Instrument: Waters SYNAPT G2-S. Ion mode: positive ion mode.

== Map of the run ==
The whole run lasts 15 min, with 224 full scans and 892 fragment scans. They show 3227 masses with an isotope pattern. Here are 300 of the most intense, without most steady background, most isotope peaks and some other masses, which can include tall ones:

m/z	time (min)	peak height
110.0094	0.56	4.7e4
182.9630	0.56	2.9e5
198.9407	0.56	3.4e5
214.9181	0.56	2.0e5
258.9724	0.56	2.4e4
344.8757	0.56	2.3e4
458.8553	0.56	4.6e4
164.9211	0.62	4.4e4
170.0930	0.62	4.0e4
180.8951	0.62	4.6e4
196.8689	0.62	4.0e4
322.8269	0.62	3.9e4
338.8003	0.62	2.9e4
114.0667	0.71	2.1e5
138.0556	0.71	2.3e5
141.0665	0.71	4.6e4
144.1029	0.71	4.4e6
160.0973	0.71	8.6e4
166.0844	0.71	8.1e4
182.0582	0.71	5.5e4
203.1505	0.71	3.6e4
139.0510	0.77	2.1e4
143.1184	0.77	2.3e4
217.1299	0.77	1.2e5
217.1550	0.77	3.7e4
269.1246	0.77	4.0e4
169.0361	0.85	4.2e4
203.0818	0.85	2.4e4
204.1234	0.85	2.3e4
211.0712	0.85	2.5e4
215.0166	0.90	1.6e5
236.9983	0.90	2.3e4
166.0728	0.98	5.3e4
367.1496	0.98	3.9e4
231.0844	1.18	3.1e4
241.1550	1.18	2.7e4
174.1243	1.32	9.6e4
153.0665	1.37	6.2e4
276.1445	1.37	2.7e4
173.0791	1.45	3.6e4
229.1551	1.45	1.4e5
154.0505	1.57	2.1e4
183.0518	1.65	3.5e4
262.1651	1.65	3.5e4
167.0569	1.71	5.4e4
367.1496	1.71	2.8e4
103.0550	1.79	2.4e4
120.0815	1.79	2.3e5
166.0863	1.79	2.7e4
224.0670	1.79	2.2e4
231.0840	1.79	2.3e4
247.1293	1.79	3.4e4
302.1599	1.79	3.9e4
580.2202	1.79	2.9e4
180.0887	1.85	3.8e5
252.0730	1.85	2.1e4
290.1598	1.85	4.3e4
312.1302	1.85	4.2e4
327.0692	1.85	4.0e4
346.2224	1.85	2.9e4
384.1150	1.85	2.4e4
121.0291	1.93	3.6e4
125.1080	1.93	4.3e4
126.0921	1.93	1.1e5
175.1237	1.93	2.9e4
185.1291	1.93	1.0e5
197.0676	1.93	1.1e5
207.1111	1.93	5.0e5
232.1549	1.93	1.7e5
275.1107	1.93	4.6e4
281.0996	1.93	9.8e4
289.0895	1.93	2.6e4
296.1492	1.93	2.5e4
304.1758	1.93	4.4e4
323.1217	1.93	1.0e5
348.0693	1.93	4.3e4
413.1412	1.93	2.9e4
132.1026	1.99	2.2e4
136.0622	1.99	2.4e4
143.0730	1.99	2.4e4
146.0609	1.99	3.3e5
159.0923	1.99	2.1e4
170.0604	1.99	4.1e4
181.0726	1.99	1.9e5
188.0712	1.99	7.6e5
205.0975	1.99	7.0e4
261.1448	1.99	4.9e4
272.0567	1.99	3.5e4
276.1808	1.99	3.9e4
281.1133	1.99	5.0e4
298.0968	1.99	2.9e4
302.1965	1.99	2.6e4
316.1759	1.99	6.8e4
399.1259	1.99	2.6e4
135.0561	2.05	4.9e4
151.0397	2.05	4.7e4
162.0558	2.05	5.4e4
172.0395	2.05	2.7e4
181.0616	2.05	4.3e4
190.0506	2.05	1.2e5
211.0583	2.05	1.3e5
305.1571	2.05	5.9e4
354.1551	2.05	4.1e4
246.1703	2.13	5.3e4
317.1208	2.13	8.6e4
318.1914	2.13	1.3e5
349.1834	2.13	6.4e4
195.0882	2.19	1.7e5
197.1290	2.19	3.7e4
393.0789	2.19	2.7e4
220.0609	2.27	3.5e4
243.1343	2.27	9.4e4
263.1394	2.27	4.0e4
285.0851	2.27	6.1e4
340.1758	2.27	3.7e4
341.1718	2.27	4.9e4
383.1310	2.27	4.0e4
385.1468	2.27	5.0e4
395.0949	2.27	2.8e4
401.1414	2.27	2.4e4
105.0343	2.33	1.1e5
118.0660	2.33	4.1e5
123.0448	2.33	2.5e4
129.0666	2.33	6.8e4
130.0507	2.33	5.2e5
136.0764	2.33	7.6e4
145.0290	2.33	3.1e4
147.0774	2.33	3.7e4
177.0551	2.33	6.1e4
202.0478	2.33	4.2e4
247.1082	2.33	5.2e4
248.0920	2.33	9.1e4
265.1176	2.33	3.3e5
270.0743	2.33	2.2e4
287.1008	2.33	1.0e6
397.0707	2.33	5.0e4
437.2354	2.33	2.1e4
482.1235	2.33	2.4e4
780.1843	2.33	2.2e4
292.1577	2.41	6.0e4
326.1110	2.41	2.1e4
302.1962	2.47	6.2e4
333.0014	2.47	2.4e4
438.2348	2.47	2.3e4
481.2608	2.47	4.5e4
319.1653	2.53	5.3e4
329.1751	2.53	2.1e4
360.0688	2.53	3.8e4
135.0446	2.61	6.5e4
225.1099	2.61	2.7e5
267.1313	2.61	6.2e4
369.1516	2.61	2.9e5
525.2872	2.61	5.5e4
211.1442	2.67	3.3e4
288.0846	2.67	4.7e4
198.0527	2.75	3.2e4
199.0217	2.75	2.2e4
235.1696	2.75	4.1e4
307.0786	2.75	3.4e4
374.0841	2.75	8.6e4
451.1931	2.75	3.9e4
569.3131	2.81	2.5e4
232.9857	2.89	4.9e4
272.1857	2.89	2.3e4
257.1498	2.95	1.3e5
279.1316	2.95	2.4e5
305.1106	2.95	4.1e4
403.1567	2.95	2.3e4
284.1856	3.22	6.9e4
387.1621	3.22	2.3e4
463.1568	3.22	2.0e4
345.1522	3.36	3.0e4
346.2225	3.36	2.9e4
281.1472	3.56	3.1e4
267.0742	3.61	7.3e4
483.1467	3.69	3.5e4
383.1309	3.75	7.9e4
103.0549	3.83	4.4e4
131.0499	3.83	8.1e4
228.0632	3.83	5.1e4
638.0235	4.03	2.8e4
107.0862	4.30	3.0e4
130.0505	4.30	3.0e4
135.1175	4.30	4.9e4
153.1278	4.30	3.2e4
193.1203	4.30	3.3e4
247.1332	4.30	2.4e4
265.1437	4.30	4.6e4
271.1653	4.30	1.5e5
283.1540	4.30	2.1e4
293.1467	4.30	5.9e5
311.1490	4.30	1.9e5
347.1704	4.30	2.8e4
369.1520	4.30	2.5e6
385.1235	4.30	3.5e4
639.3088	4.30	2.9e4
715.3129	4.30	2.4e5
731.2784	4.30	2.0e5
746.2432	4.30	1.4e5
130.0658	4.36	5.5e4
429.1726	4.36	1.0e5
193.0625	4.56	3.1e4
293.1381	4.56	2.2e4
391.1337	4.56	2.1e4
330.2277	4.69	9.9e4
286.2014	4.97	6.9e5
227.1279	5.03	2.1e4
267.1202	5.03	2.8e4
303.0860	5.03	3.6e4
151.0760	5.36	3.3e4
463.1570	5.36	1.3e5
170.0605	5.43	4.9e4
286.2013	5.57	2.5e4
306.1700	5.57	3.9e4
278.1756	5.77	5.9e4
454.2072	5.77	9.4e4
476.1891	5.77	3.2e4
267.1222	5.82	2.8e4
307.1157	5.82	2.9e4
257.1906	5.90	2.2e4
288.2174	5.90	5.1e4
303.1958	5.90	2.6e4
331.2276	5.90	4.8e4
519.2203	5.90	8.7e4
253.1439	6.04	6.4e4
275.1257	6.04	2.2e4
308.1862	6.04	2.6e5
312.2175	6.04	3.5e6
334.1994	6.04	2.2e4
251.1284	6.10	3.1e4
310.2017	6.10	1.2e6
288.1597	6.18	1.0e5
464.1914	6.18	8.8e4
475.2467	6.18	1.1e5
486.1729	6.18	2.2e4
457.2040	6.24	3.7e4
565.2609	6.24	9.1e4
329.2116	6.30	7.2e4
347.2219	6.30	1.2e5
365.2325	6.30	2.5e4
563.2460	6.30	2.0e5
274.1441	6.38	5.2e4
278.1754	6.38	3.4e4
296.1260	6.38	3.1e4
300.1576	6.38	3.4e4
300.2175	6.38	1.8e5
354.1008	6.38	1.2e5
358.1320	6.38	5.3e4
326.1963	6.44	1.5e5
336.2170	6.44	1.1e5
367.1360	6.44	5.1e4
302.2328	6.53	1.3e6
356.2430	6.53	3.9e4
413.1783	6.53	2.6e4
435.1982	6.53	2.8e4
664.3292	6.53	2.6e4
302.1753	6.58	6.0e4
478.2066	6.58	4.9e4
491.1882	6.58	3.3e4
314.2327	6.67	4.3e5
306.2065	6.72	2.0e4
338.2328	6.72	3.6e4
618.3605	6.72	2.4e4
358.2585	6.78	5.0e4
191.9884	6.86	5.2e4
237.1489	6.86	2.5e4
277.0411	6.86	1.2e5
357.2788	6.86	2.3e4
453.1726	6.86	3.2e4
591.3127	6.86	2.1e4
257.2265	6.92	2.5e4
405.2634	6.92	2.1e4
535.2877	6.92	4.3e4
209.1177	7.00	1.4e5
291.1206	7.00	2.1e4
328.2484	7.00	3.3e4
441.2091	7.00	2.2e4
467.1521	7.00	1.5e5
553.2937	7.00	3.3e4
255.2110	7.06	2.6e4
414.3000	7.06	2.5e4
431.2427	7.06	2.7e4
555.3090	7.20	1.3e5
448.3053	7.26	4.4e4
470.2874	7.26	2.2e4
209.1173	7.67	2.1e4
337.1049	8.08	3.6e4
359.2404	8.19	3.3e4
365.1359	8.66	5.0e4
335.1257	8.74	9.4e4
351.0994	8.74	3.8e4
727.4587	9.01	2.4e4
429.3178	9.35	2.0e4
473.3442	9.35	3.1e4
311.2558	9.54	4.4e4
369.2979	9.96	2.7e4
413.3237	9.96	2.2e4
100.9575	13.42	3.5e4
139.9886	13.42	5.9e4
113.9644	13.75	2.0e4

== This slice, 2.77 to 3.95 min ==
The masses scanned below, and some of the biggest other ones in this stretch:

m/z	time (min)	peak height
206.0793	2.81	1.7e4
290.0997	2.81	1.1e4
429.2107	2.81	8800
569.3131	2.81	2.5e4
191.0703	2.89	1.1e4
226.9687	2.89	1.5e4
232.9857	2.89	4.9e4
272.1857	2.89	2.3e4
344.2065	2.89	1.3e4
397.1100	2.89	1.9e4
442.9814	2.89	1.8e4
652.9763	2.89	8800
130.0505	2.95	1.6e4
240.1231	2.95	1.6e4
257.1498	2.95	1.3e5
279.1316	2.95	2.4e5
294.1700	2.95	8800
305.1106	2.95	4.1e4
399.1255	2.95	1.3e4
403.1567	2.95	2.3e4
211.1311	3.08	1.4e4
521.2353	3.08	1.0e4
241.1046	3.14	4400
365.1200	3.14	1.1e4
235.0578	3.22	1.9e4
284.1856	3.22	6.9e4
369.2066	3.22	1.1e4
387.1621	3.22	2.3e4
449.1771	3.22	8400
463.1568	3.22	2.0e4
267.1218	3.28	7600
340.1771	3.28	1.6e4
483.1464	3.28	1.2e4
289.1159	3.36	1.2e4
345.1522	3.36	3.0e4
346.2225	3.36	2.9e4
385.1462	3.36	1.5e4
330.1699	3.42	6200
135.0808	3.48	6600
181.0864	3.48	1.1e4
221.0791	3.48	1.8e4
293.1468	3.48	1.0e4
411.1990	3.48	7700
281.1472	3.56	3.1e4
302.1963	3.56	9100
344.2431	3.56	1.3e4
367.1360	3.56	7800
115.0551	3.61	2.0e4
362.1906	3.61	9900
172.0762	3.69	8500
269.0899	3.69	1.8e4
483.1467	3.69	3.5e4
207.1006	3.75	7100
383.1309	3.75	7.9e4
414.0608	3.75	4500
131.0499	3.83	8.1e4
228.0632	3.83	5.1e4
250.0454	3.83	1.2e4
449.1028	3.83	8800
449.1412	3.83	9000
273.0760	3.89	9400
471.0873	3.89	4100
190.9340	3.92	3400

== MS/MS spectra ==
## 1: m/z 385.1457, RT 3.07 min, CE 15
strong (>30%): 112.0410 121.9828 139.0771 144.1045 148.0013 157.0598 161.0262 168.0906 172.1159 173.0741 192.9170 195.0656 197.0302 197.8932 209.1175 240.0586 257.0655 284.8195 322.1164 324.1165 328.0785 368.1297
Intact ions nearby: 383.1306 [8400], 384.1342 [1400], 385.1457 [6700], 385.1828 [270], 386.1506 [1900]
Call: Ion formula probably C16H26NaO9+. Another ion of the same compound would help confirm this. Some main peaks are unassigned, so the spectrum may be mixed.

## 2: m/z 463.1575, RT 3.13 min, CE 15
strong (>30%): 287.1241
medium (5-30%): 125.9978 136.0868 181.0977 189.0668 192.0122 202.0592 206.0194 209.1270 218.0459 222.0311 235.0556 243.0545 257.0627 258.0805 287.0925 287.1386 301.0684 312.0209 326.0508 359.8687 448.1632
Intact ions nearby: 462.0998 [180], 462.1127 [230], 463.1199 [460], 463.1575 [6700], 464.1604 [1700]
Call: C21H28NaO10+; most likely C21H28O10 as [M+Na]+. No structure assigned. This scan alone may not settle the call. (p = 0.91).
Peak assignments: 257.0627: C9H14NaO7+; 287.0925: C16H15O5+; 287.1241: C15H20NaO4+; 301.0684: C14H14NaO6+
Possible structures for C21H28O10 [M+Na]+ (probability): gamma-CEHC glucuronide, Cc1c(OC2OC(C(=O)O)C(O)C(O)C2O)cc2c(c1C)OC(C)(CCC(=O)O)CC2 (0.40); something else (0.60)

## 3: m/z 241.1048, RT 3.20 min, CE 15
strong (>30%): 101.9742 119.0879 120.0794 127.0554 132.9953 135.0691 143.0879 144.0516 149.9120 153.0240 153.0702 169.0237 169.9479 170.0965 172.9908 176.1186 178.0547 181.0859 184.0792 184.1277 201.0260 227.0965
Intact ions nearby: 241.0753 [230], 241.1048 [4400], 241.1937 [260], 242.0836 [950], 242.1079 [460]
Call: By mass alone: 169.0237 C6H5N2O4+, 127.0554 C10H7+. No formula scored well. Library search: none.

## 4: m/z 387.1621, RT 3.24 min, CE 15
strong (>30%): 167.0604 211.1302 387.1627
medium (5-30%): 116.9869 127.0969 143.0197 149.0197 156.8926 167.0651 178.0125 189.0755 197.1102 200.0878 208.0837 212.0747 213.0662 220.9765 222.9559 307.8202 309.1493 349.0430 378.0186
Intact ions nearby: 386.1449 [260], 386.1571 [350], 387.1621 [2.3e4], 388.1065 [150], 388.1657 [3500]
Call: C16H28NaO9+; most likely C16H28O9 as [M+Na]+. No structure assigned. This scan alone may not settle the call. (p = 0.91).
Peak assignments: 149.0197: C6H6NaO3+; 189.0755: C8H13O5+; 211.1302: C10H20NaO3+; 387.1627: precursor

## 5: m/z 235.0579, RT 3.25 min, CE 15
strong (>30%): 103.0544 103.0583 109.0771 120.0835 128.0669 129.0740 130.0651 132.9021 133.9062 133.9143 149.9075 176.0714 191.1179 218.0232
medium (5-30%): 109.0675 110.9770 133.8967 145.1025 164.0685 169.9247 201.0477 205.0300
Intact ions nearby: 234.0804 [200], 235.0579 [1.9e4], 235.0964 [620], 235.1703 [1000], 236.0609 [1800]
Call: By mass alone: 130.0651 C9H8N+, 103.0544 C8H7+. Often a marker: 130.0651 (indole methylene); isomers are possible. No formula scored well. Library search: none.

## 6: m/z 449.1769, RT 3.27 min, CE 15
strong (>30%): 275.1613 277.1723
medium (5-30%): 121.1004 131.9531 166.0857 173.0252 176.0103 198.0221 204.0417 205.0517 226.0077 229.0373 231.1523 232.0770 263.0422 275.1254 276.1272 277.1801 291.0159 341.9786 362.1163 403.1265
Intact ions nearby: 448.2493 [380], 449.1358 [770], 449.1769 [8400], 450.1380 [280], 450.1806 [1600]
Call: C21H30NaO9+; most likely C21H30O9 as [M+Na]+. No structure assigned. This scan alone may not settle the call. (p = 0.87).
Peak assignments: 121.1004: C9H13+; 263.0422: C9H11O9+; 275.1254: C14H20NaO4+; 275.1613: C15H24NaO3+

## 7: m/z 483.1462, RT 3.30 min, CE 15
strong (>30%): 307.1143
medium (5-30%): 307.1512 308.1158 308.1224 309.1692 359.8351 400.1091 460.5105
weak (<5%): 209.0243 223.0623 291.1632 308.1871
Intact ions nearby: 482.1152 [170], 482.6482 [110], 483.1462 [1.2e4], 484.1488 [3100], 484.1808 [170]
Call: Ion formula probably C20H28NaO12+. This scan alone may not settle the call. (p = 0.75).
Peak assignments: 307.1143: C14H20NaO6+; 307.1512: C15H24NaO5+

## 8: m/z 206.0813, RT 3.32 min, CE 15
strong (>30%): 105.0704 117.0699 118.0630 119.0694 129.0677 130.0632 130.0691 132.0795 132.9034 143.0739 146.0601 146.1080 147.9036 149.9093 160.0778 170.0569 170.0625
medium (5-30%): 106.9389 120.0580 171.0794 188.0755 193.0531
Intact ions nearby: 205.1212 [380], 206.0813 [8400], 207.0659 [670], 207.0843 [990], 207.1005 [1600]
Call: Ion formula C11H12NO3+; adduct and structure open.

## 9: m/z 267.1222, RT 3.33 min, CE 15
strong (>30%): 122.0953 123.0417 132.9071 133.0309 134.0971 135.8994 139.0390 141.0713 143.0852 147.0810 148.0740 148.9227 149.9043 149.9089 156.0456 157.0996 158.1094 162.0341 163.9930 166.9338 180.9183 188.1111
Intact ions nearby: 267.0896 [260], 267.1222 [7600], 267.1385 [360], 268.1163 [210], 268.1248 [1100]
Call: Ion formula probably C14H19O5+. Some main peaks are unassigned, so the spectrum may be mixed.

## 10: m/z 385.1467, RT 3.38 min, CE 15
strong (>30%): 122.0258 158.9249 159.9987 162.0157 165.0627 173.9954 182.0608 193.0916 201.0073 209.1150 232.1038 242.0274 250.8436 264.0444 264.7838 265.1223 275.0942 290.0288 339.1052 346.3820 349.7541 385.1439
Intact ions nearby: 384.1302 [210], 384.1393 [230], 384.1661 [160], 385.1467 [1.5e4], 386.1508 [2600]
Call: Ion formula C16H26NaO9+; adduct and structure open. This scan alone may not settle the call. Some main peaks are unassigned, so the spectrum may be mixed.

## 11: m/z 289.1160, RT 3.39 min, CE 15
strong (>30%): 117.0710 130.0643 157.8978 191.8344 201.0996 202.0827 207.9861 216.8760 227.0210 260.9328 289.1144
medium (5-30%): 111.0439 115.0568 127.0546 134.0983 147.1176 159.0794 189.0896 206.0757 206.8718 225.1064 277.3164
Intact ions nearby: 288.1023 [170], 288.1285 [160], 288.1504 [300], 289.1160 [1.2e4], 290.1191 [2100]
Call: By mass alone: 117.0710 C9H9+. No formula scored well. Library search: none.

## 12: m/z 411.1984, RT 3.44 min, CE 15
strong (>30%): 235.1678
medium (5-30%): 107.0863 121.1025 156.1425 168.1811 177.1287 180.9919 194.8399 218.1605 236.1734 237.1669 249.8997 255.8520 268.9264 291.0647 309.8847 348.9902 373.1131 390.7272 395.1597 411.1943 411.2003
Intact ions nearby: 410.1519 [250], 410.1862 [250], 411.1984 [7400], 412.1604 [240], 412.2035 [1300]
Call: Precursor loses C6H8O6 to 235.1678. By mass alone: 121.1025 C9H13+, 107.0863 C8H11+. No formula scored well. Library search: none.

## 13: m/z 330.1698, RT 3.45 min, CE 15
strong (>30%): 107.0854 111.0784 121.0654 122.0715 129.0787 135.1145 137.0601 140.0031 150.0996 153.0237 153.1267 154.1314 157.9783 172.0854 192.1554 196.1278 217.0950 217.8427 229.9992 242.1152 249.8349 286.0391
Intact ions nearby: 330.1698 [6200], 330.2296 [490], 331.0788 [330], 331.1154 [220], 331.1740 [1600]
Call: Ion formula probably C19H24NO4+. Some main peaks are unassigned, so the spectrum may be mixed.

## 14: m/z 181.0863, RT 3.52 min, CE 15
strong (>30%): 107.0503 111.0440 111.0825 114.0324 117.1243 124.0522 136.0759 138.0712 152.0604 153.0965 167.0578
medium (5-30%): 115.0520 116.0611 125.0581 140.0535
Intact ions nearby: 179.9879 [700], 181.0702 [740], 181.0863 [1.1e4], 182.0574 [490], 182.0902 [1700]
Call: Ion formula C10H13O3+; adduct and structure open. Some main peaks are unassigned, so the spectrum may be mixed.

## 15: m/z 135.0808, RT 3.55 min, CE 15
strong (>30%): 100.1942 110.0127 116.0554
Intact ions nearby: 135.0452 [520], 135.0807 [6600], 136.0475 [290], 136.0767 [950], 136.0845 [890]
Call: Ion formula C9H11O+; adduct and structure open. Possibly formed in the source. Some main peaks are unassigned, so the spectrum may be mixed.

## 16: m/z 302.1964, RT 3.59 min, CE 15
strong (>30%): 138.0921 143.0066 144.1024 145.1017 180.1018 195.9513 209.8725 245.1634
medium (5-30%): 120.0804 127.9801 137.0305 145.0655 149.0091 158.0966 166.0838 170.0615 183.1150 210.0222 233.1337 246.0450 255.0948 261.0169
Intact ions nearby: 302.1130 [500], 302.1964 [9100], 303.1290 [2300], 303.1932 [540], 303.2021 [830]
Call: Ion formula probably C15H28NO5+. Another ion of the same compound would help confirm this. Some main peaks are unassigned, so the spectrum may be mixed.

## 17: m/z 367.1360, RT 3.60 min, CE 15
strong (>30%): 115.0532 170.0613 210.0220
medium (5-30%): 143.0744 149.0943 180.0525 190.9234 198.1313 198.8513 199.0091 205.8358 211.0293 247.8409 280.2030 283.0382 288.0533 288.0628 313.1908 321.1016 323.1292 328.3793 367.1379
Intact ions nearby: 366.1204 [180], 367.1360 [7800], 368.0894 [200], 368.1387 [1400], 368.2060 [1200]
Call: Ion formula C16H24NaO8+; adduct and structure open. Another ion of the same compound would help confirm this. Some main peaks are unassigned, so the spectrum may be mixed.

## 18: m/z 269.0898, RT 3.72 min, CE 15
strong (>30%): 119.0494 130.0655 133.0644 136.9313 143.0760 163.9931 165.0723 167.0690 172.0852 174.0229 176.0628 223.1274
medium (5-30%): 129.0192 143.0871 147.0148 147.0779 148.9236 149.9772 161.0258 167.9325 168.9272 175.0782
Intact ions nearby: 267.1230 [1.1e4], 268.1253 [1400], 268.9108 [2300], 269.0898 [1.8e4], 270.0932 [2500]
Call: Ion formula probably C13H14N2NaO3+. Another ion of the same compound would help confirm this. Some main peaks are unassigned, so the spectrum may be mixed.

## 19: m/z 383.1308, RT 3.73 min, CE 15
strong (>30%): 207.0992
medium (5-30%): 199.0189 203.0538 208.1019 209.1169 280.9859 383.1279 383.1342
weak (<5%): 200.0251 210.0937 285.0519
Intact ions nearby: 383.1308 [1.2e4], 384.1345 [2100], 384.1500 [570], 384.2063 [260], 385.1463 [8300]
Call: Ion formula probably C16H24NaO9+. (p = 0.60).
Peak assignments: 207.0992: C10H16NaO3+; 209.1169: C12H17O3+; 383.1279: precursor; 383.1342: precursor

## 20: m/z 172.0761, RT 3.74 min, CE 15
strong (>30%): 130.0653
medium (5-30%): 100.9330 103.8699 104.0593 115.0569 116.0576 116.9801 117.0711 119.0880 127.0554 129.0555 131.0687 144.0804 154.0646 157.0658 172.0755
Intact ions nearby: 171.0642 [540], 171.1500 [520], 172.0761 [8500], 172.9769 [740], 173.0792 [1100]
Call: C11H10NO+; most likely C11H9NO as [M+H]+. No structure assigned. (p = 0.78).
Peak assignments: 117.0711: C9H9+ (loss of C2HNO); 127.0554: C10H7+ (loss of CH3NO); 130.0653: C9H8N+ (loss of C2H2O); 144.0804: C10H10N+ (loss of CO); 154.0646: C11H8N+ (loss of H2O); 172.0755: precursor

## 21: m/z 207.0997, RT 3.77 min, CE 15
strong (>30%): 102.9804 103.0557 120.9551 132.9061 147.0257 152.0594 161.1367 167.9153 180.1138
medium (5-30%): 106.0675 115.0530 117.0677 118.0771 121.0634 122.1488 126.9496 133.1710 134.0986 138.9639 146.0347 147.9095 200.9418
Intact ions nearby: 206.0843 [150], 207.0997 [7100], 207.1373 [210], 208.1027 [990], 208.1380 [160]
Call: Comes out with scan 19, whose fragments include this mass, so it may be a piece broken off in the ion source. Going by this scan only: Ion formula probably C12H15O3+. This scan alone may not settle the call. Some main peaks are unassigned, so the spectrum may be mixed.

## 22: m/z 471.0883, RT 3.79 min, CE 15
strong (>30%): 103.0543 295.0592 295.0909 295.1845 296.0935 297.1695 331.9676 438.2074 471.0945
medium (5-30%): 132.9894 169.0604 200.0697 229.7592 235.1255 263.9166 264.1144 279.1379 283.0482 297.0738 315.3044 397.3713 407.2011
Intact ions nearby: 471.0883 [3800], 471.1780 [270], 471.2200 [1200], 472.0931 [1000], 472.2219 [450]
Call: Ion formula probably C21H20NaO11+. This scan alone may not settle the call. Some main peaks are unassigned, so the spectrum may be mixed.

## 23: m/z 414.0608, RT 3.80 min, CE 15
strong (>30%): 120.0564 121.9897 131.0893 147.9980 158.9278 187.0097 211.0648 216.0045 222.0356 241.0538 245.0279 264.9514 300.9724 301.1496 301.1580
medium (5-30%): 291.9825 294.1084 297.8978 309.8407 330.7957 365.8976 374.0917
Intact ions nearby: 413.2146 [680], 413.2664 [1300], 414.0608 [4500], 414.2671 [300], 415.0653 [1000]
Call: No formula scored well. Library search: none.

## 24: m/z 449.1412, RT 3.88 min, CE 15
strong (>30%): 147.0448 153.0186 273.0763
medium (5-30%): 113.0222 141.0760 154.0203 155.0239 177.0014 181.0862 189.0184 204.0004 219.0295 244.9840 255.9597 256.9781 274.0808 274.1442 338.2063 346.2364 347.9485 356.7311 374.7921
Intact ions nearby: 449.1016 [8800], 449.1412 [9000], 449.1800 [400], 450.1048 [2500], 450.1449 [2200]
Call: C20H26NaO10+; most likely C20H26O10 as [M+Na]+. No structure assigned. This scan alone may not settle the call. (p = 0.74) The spectrum may be mixed.
Peak assignments: 147.0448: C9H7O2+; 153.0186: C7H5O4+; 181.0862: C10H13O3+; 219.0295: C11H7O5+; 273.0763: C15H13O5+

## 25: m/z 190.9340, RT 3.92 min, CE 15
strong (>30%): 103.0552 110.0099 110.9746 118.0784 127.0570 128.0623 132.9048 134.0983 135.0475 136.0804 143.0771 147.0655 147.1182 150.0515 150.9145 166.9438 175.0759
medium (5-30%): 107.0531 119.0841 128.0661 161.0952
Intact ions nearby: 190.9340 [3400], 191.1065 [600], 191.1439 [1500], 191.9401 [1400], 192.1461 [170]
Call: No formula scored well. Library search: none. The spectrum may be mixed.

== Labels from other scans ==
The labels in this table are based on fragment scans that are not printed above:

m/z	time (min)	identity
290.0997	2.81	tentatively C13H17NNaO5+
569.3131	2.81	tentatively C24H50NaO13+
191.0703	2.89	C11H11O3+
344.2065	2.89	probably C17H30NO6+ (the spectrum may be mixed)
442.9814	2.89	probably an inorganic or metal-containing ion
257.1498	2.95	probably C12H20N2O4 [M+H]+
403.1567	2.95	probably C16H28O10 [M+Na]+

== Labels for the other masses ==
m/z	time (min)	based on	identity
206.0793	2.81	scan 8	probably C11H12NO3+
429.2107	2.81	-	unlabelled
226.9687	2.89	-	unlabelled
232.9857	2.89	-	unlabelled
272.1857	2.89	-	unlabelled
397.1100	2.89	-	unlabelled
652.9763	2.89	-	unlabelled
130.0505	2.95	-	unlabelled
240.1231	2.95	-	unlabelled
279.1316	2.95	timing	probably [M+Na]+ of the molecule that gives 257.1498 (C12H20N2O4)
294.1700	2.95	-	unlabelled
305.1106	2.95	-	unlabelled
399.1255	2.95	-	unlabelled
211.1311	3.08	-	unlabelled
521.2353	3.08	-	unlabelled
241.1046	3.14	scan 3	unlabelled
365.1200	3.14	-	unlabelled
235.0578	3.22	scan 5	unlabelled
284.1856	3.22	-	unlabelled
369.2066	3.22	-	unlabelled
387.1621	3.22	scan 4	probably C16H28O9 [M+Na]+
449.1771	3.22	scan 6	probably C21H30O9 [M+Na]+
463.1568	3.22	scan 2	probably C21H28O10 [M+Na]+
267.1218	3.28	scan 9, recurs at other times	tentatively C14H19O5+ (the spectrum may be mixed) (perhaps background, or a peak's tail)
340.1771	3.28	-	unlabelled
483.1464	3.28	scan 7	tentatively C20H28NaO12+
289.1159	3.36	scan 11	unlabelled
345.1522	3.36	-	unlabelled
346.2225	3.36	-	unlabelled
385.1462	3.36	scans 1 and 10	tentatively C16H26NaO9+ (the spectrum may be mixed)
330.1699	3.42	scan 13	tentatively C19H24NO4+ (the spectrum may be mixed)
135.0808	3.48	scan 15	probably C9H11O+ (the spectrum may be mixed)
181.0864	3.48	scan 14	probably C10H13O3+ (the spectrum may be mixed)
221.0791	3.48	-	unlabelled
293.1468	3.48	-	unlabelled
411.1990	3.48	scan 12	unlabelled
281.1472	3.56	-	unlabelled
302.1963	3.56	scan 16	tentatively C15H28NO5+ (the spectrum may be mixed)
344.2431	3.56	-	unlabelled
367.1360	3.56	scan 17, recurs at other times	probably C16H24NaO8+ (the spectrum may be mixed) (perhaps background, or a peak's tail)
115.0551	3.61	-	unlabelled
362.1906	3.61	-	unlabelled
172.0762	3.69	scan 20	probably C11H9NO [M+H]+
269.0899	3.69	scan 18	tentatively C13H14N2NaO3+ (the spectrum may be mixed)
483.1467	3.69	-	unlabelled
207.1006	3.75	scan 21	tentatively C12H15O3+ (the spectrum may be mixed)
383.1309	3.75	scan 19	tentatively C16H24NaO9+
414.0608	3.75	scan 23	unlabelled
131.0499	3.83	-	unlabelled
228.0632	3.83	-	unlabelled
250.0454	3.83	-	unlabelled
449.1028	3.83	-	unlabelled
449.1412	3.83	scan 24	probably C20H26O10 [M+Na]+ (the spectrum may be mixed)
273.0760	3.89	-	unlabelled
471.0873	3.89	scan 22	tentatively C21H20NaO11+ (the spectrum may be mixed)
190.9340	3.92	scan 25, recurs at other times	unlabelled (perhaps background, or a peak's tail)

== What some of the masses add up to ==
- At 2.95 min, 2 masses probably come from one molecule, C12H20N2O4: 257.1498 [M+H]+ and 279.1316 [M+Na]+.